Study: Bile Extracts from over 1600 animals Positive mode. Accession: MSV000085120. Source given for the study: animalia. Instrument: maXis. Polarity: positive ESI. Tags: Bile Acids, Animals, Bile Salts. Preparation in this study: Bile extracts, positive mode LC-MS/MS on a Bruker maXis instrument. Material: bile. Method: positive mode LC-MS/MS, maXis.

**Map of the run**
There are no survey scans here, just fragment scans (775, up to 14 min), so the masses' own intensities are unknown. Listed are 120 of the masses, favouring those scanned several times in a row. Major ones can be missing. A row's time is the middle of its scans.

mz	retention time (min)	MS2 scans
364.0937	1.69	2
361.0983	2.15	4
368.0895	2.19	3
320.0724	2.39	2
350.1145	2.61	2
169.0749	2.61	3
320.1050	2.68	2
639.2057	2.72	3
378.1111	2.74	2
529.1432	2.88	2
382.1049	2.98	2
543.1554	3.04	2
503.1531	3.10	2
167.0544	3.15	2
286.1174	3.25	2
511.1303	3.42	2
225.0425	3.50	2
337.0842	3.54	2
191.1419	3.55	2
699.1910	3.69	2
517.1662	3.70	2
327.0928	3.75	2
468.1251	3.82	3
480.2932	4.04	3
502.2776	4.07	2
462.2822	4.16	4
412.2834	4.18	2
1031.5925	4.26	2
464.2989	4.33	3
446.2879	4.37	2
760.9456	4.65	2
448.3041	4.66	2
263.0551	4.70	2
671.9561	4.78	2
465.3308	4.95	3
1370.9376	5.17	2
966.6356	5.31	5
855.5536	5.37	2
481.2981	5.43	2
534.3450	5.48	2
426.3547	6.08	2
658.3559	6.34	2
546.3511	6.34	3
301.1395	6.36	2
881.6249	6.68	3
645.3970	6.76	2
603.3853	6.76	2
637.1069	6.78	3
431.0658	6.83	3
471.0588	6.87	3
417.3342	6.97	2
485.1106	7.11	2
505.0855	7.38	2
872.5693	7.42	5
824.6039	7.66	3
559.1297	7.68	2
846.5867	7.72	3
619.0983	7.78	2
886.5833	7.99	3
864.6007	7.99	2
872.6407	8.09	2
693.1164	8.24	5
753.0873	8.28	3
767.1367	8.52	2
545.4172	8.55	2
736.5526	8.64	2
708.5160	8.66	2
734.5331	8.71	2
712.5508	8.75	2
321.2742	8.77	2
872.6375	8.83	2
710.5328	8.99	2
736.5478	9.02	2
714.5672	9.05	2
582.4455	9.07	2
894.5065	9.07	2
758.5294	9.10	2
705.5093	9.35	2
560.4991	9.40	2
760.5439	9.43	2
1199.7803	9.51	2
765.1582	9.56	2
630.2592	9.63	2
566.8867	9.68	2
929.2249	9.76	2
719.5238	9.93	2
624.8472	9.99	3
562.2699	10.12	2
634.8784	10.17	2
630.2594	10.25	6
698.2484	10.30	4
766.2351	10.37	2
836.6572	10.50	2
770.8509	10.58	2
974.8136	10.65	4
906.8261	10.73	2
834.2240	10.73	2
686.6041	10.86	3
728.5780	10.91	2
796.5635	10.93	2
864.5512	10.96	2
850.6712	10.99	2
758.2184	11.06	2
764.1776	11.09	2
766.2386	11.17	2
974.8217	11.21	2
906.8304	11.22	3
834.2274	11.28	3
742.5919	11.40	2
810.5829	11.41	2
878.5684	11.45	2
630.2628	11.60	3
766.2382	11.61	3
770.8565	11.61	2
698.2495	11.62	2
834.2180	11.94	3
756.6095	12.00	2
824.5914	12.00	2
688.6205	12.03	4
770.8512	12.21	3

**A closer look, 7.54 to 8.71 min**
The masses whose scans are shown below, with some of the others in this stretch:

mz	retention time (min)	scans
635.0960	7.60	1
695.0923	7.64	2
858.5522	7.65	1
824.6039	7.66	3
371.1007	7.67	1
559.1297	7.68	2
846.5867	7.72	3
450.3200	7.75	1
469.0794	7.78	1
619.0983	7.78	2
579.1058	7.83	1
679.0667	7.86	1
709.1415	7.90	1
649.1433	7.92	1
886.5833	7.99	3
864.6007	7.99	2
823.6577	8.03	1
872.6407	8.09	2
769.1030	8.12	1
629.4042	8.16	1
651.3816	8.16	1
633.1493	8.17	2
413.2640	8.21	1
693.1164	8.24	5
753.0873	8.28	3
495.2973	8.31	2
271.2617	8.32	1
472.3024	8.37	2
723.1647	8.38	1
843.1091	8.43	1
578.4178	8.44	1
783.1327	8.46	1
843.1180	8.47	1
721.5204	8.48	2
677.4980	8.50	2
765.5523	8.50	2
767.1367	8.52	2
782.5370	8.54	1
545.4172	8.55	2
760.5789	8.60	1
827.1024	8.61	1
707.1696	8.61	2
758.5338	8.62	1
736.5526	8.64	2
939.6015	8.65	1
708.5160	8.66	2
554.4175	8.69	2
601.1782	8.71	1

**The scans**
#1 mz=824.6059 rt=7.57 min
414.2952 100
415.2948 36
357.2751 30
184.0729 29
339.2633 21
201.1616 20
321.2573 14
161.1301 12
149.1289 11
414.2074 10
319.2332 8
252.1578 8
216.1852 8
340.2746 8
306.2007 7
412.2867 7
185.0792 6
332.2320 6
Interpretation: Likely formula C50H81NO8 ([M+H]+, ion C50H82NO8+). Estimated probability 0.83. Likely class: Steroids and steroid derivatives. This scan alone may not settle the call.
Possible structures for C50H81NO8 [M+H]+ (probability):
CC(CCC(=O)OC1CCC2(C)C(C1)CC(O)C1C2CCC2(C)C(C(C)CCC(=O)NCC(=O)O)CCC12)C1CCC2C3C(O)CC4CC(O)CCC4(C)C3CCC12C (in silico): 14%
CC(CCC(=O)OC1CCC2(C)C(C1)CC(O)C1C2CCC2(C)C(C(C)CCC(=O)NCC(=O)O)CCC12)C1CCC2C3CC(O)C4CC(O)CCC4(C)C3CCC12C (in silico): 6%
not listed: 80%
Peak assignments:
201.1616 C15H21+
252.1578 C14H22NO3+
321.2573 C24H33+
357.2751 C24H37O2+
415.2948 C30H39O+

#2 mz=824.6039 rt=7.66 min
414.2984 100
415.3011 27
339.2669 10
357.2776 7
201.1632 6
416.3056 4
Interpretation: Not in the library, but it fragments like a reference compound (CC(CCC(=O)OC(=O)CCC(C)C1CCC2C3C(O)CC4CC(O)CCC4(C)C3CCC12C)C1CCC2C3C(O)CC4CC(O)CCC4(C)C3CCC12C) offset by +57.0215 = +C2H3NO. Formula C50H81NO8, [M+H]+. The formula is firmer than the structure.
Peak assignments:
201.1632 C15H21+
339.2669 C24H35O+
357.2776 C24H37O2+
414.2984 C26H40NO3+

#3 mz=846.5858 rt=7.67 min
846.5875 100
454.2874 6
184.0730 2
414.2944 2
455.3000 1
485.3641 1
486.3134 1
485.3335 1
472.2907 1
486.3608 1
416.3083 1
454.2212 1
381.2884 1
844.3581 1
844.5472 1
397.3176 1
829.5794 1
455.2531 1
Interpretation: Appears at about the same time as scan 1, and the two masses fit one molecule, C50H81NO8, as [M+H]+ there and [M+Na]+ here. So this ion is probably C50H81NNaO8+.
Peak assignments:
486.3134 C27H45NNaO5+
486.3608 C30H48NO4+
846.5875 C50H81NNaO8+ precursor

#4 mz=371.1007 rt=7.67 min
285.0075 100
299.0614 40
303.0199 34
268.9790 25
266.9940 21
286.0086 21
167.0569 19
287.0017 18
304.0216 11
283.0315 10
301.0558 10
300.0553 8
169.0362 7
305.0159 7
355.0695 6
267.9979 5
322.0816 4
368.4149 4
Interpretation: Likely siloxane background ion. Estimated probability 0.95.

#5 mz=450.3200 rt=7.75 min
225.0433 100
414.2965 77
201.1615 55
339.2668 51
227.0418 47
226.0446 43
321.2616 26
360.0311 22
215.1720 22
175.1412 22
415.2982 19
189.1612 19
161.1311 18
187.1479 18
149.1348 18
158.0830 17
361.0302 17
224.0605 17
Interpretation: The ion is C26H44NO5+.

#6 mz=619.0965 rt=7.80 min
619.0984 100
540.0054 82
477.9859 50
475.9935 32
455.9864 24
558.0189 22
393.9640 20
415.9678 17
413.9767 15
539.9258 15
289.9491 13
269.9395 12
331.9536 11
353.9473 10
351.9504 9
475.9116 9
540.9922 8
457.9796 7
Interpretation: Likely inorganic or metal-containing ion. Estimated probability 0.80.

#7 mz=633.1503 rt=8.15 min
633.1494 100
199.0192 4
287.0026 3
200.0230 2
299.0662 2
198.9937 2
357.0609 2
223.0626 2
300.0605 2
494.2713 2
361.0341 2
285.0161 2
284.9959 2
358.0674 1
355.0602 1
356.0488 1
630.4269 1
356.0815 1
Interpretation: Likely siloxane background ion. This scan alone may not settle the call. Estimated probability 0.93.

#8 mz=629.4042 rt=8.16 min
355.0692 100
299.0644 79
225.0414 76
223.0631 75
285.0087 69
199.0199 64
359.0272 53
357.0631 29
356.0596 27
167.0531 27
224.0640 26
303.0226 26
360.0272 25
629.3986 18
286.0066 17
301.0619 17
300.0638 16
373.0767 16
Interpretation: Likely siloxane background ion. Estimated probability 0.95.

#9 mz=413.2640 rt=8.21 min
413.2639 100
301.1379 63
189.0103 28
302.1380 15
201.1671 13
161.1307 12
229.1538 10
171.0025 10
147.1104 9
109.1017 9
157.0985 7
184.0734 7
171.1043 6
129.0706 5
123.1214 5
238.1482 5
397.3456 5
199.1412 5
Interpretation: [M+Na]+ of C24H38O4; a weak lead is Dioctyl Phthalate, CCCCCCCCOC(=O)c1ccccc1C(=O)OCCCCCCCC or something close to it. Estimated probability 0.58. Likely class: Benzene and substituted derivatives.
Peak assignments:
109.1017 C8H13+
129.0706 C10H9+
229.1538 C14H22NaO+ (loss of C10H16O3)
301.1379 C16H22NaO4+ (loss of C8H16)
413.2639 C24H38NaO4+ precursor

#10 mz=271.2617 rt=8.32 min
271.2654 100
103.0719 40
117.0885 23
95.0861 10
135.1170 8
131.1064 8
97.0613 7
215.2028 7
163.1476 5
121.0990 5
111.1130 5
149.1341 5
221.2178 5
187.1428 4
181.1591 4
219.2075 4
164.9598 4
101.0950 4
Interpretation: The ion is C17H35O2+. This scan alone may not settle the call.

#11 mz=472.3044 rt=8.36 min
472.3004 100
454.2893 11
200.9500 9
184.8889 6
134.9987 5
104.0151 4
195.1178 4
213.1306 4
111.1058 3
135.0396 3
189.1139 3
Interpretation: Best ion formula, uncertain: C26H43NNaO5+. This scan alone may not settle the call.

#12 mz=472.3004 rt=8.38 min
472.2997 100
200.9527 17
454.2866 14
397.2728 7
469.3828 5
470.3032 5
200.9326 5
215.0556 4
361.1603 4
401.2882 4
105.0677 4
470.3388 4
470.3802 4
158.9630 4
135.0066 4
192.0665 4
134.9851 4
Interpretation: Best ion formula, uncertain: C26H43NNaO5+. This scan alone may not settle the call.

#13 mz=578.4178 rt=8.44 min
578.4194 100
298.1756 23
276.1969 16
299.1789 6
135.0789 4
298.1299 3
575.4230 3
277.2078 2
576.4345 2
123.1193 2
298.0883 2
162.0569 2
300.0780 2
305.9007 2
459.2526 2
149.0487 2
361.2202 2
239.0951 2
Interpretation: Best ion formula, uncertain: C35H57NNaO4+. Estimated probability 0.67.
Peak assignments:
276.1969 C17H26NO2+
298.1756 C17H25NNaO2+
578.4194 C35H57NNaO4+ precursor

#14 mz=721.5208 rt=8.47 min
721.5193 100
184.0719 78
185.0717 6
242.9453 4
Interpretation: Best ion formula, uncertain: C41H74N2O6P+. This scan alone may not settle the call. Estimated probability 0.70.
Peak assignments:
184.0719 C5H15NO4P+
721.5193 C41H74N2O6P+ precursor

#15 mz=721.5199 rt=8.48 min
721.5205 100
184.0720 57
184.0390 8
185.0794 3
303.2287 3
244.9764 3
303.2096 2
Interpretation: A weak lead: SM 36:6;O2, C41H73N2O6P, [M+H]+. This scan alone may not settle the call. Estimated probability 0.60.
Peak assignments:
184.0390 C11H6NO2+
184.0720 C5H15NO4P+
721.5205 C41H74N2O6P+ precursor

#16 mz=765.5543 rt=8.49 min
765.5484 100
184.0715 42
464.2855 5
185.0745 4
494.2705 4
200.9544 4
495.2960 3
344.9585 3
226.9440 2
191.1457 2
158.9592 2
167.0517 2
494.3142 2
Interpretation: Best ion formula, uncertain: C43H78N2O7P+. Estimated probability 0.66.
Peak assignments:
158.9592 C3N2O4P+
184.0715 C5H15NO4P+
494.2705 C26H41NO6P+
495.2960 C26H44N2O5P+
765.5484 C43H78N2O7P+ precursor

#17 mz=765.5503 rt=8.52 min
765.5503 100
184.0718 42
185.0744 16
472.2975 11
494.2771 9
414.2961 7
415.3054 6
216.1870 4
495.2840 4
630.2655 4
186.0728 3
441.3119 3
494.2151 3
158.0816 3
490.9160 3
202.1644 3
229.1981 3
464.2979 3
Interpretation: A weak lead: SM 38:6;O3, C43H77N2O7P, [M+H]+. This scan alone may not settle the call. Estimated probability 0.63.
Peak assignments:
158.0816 C7H12NO3+
184.0718 C5H15NO4P+
495.2840 C27H44O6P+
765.5503 C43H78N2O7P+ precursor

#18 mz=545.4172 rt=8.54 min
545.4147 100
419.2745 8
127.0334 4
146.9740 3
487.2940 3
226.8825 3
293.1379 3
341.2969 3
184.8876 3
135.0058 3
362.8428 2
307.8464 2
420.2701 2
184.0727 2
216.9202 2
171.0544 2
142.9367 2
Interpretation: Best ion formula, uncertain: C32H58NaO5+. This scan alone may not settle the call.

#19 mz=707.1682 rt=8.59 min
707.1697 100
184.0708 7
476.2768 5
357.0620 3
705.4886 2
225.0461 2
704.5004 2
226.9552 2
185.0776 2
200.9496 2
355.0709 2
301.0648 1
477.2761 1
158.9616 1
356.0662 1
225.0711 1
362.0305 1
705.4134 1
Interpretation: Likely siloxane background ion. This scan alone may not settle the call. Estimated probability 0.93.

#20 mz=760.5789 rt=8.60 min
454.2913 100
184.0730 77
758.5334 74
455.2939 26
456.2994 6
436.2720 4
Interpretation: Likely formula C42H82NO8P ([M+H]+, ion C42H83NO8P+). Estimated probability 0.85. Likely class: Glycerophospholipids. This scan alone may not settle the call.
Peak assignments:
184.0730 C5H15NO4P+
454.2913 C21H45NO7P+

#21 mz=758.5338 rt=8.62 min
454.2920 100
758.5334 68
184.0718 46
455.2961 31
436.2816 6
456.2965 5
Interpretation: Tentative formulas, best first: C41H77NO9P+, score 0.43. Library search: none.

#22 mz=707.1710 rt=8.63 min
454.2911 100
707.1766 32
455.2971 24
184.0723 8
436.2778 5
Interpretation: Likely siloxane background ion. This scan alone may not settle the call. Estimated probability 0.93.

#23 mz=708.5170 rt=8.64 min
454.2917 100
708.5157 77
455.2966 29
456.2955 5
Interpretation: [M+Na]+ of C42H71NO6; a weak lead is CCCCCCC=CCCCCCCCC(=O)OC1CCC2(C)C(CCC3C2CC(O)C2(C)C(C(C)CCC(=O)NCC(=O)O)CCC32)C1 or something close to it. Estimated probability 0.70. Likely class: Steroids and steroid derivatives.

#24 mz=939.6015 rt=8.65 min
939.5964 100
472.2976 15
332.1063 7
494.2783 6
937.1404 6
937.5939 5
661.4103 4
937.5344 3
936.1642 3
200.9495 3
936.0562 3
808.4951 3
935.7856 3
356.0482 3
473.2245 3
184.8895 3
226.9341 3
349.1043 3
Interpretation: A weak lead: PI 42:6, C51H87O13P, [M+H]+. This scan alone may not settle the call. Estimated probability 0.66.

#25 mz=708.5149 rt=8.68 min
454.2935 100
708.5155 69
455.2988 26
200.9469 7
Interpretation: [M+Na]+ of C42H71NO6; a weak lead is CCCCCCC=CCCCCCCCC(=O)OC1CCC2(C)C(CCC3C2CC(O)C2(C)C(C(C)CCC(=O)NCC(=O)O)CCC32)C1 or something close to it. Estimated probability 0.67. Likely class: Steroids and steroid derivatives.

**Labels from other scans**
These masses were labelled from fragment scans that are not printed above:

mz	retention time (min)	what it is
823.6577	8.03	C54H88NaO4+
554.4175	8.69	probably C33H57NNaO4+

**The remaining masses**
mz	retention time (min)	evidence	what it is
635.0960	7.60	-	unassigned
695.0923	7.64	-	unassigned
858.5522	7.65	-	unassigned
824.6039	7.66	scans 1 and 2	probably C50H81NO8 [M+H]+
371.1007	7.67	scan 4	probably a siloxane background ion
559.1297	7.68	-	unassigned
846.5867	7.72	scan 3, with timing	probably [M+Na]+ of the molecule that gives 824.6039 (C50H81NO8)
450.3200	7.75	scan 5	probably C26H44NO5+
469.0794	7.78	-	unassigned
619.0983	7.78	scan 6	probably an inorganic or metal-containing ion
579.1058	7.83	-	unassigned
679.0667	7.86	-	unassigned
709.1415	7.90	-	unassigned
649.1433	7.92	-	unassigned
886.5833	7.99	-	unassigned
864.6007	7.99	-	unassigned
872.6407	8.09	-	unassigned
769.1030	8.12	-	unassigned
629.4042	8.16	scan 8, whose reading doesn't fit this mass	unassigned
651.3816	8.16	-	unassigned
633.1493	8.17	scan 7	probably a siloxane background ion
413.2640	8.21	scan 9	tentatively Dioctyl Phthalate or an isomer, C24H38O4 [M+Na]+, usually a lab contaminant
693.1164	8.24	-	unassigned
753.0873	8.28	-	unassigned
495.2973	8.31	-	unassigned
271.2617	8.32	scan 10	probably C17H35O2+
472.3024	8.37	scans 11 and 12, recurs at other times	tentatively C26H43NNaO5+ (perhaps background, or a peak's tail)
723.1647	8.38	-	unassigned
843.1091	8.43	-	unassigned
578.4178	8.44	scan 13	tentatively C35H57NNaO4+
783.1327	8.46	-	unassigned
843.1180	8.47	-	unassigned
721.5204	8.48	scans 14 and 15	tentatively SM 36:6;O2, C41H73N2O6P [M+H]+
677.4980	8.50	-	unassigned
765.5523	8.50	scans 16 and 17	tentatively SM 38:6;O3, C43H77N2O7P [M+H]+
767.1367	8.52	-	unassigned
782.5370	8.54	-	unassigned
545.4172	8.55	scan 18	tentatively C32H58NaO5+
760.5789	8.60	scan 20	probably C42H82NO8P [M+H]+
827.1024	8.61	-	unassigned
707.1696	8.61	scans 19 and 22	probably a siloxane background ion
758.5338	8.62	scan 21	unassigned
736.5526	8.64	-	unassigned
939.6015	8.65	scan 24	tentatively PI 42:6, C51H87O13P [M+H]+
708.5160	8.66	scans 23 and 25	tentatively CCCCCCC=CCCCCCCCC(=O)OC1CCC2(C)C(CCC3C2CC(O)C2(C)C(C(C)CCC(=O)NCC(=O)O)CCC32)C1 or an isomer, C42H71NO6 [M+Na]+
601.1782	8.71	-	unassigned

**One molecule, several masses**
- At 7.66 min, 2 masses probably come from one molecule, C50H81NO8: 824.6039 [M+H]+ and 846.5867 [M+Na]+.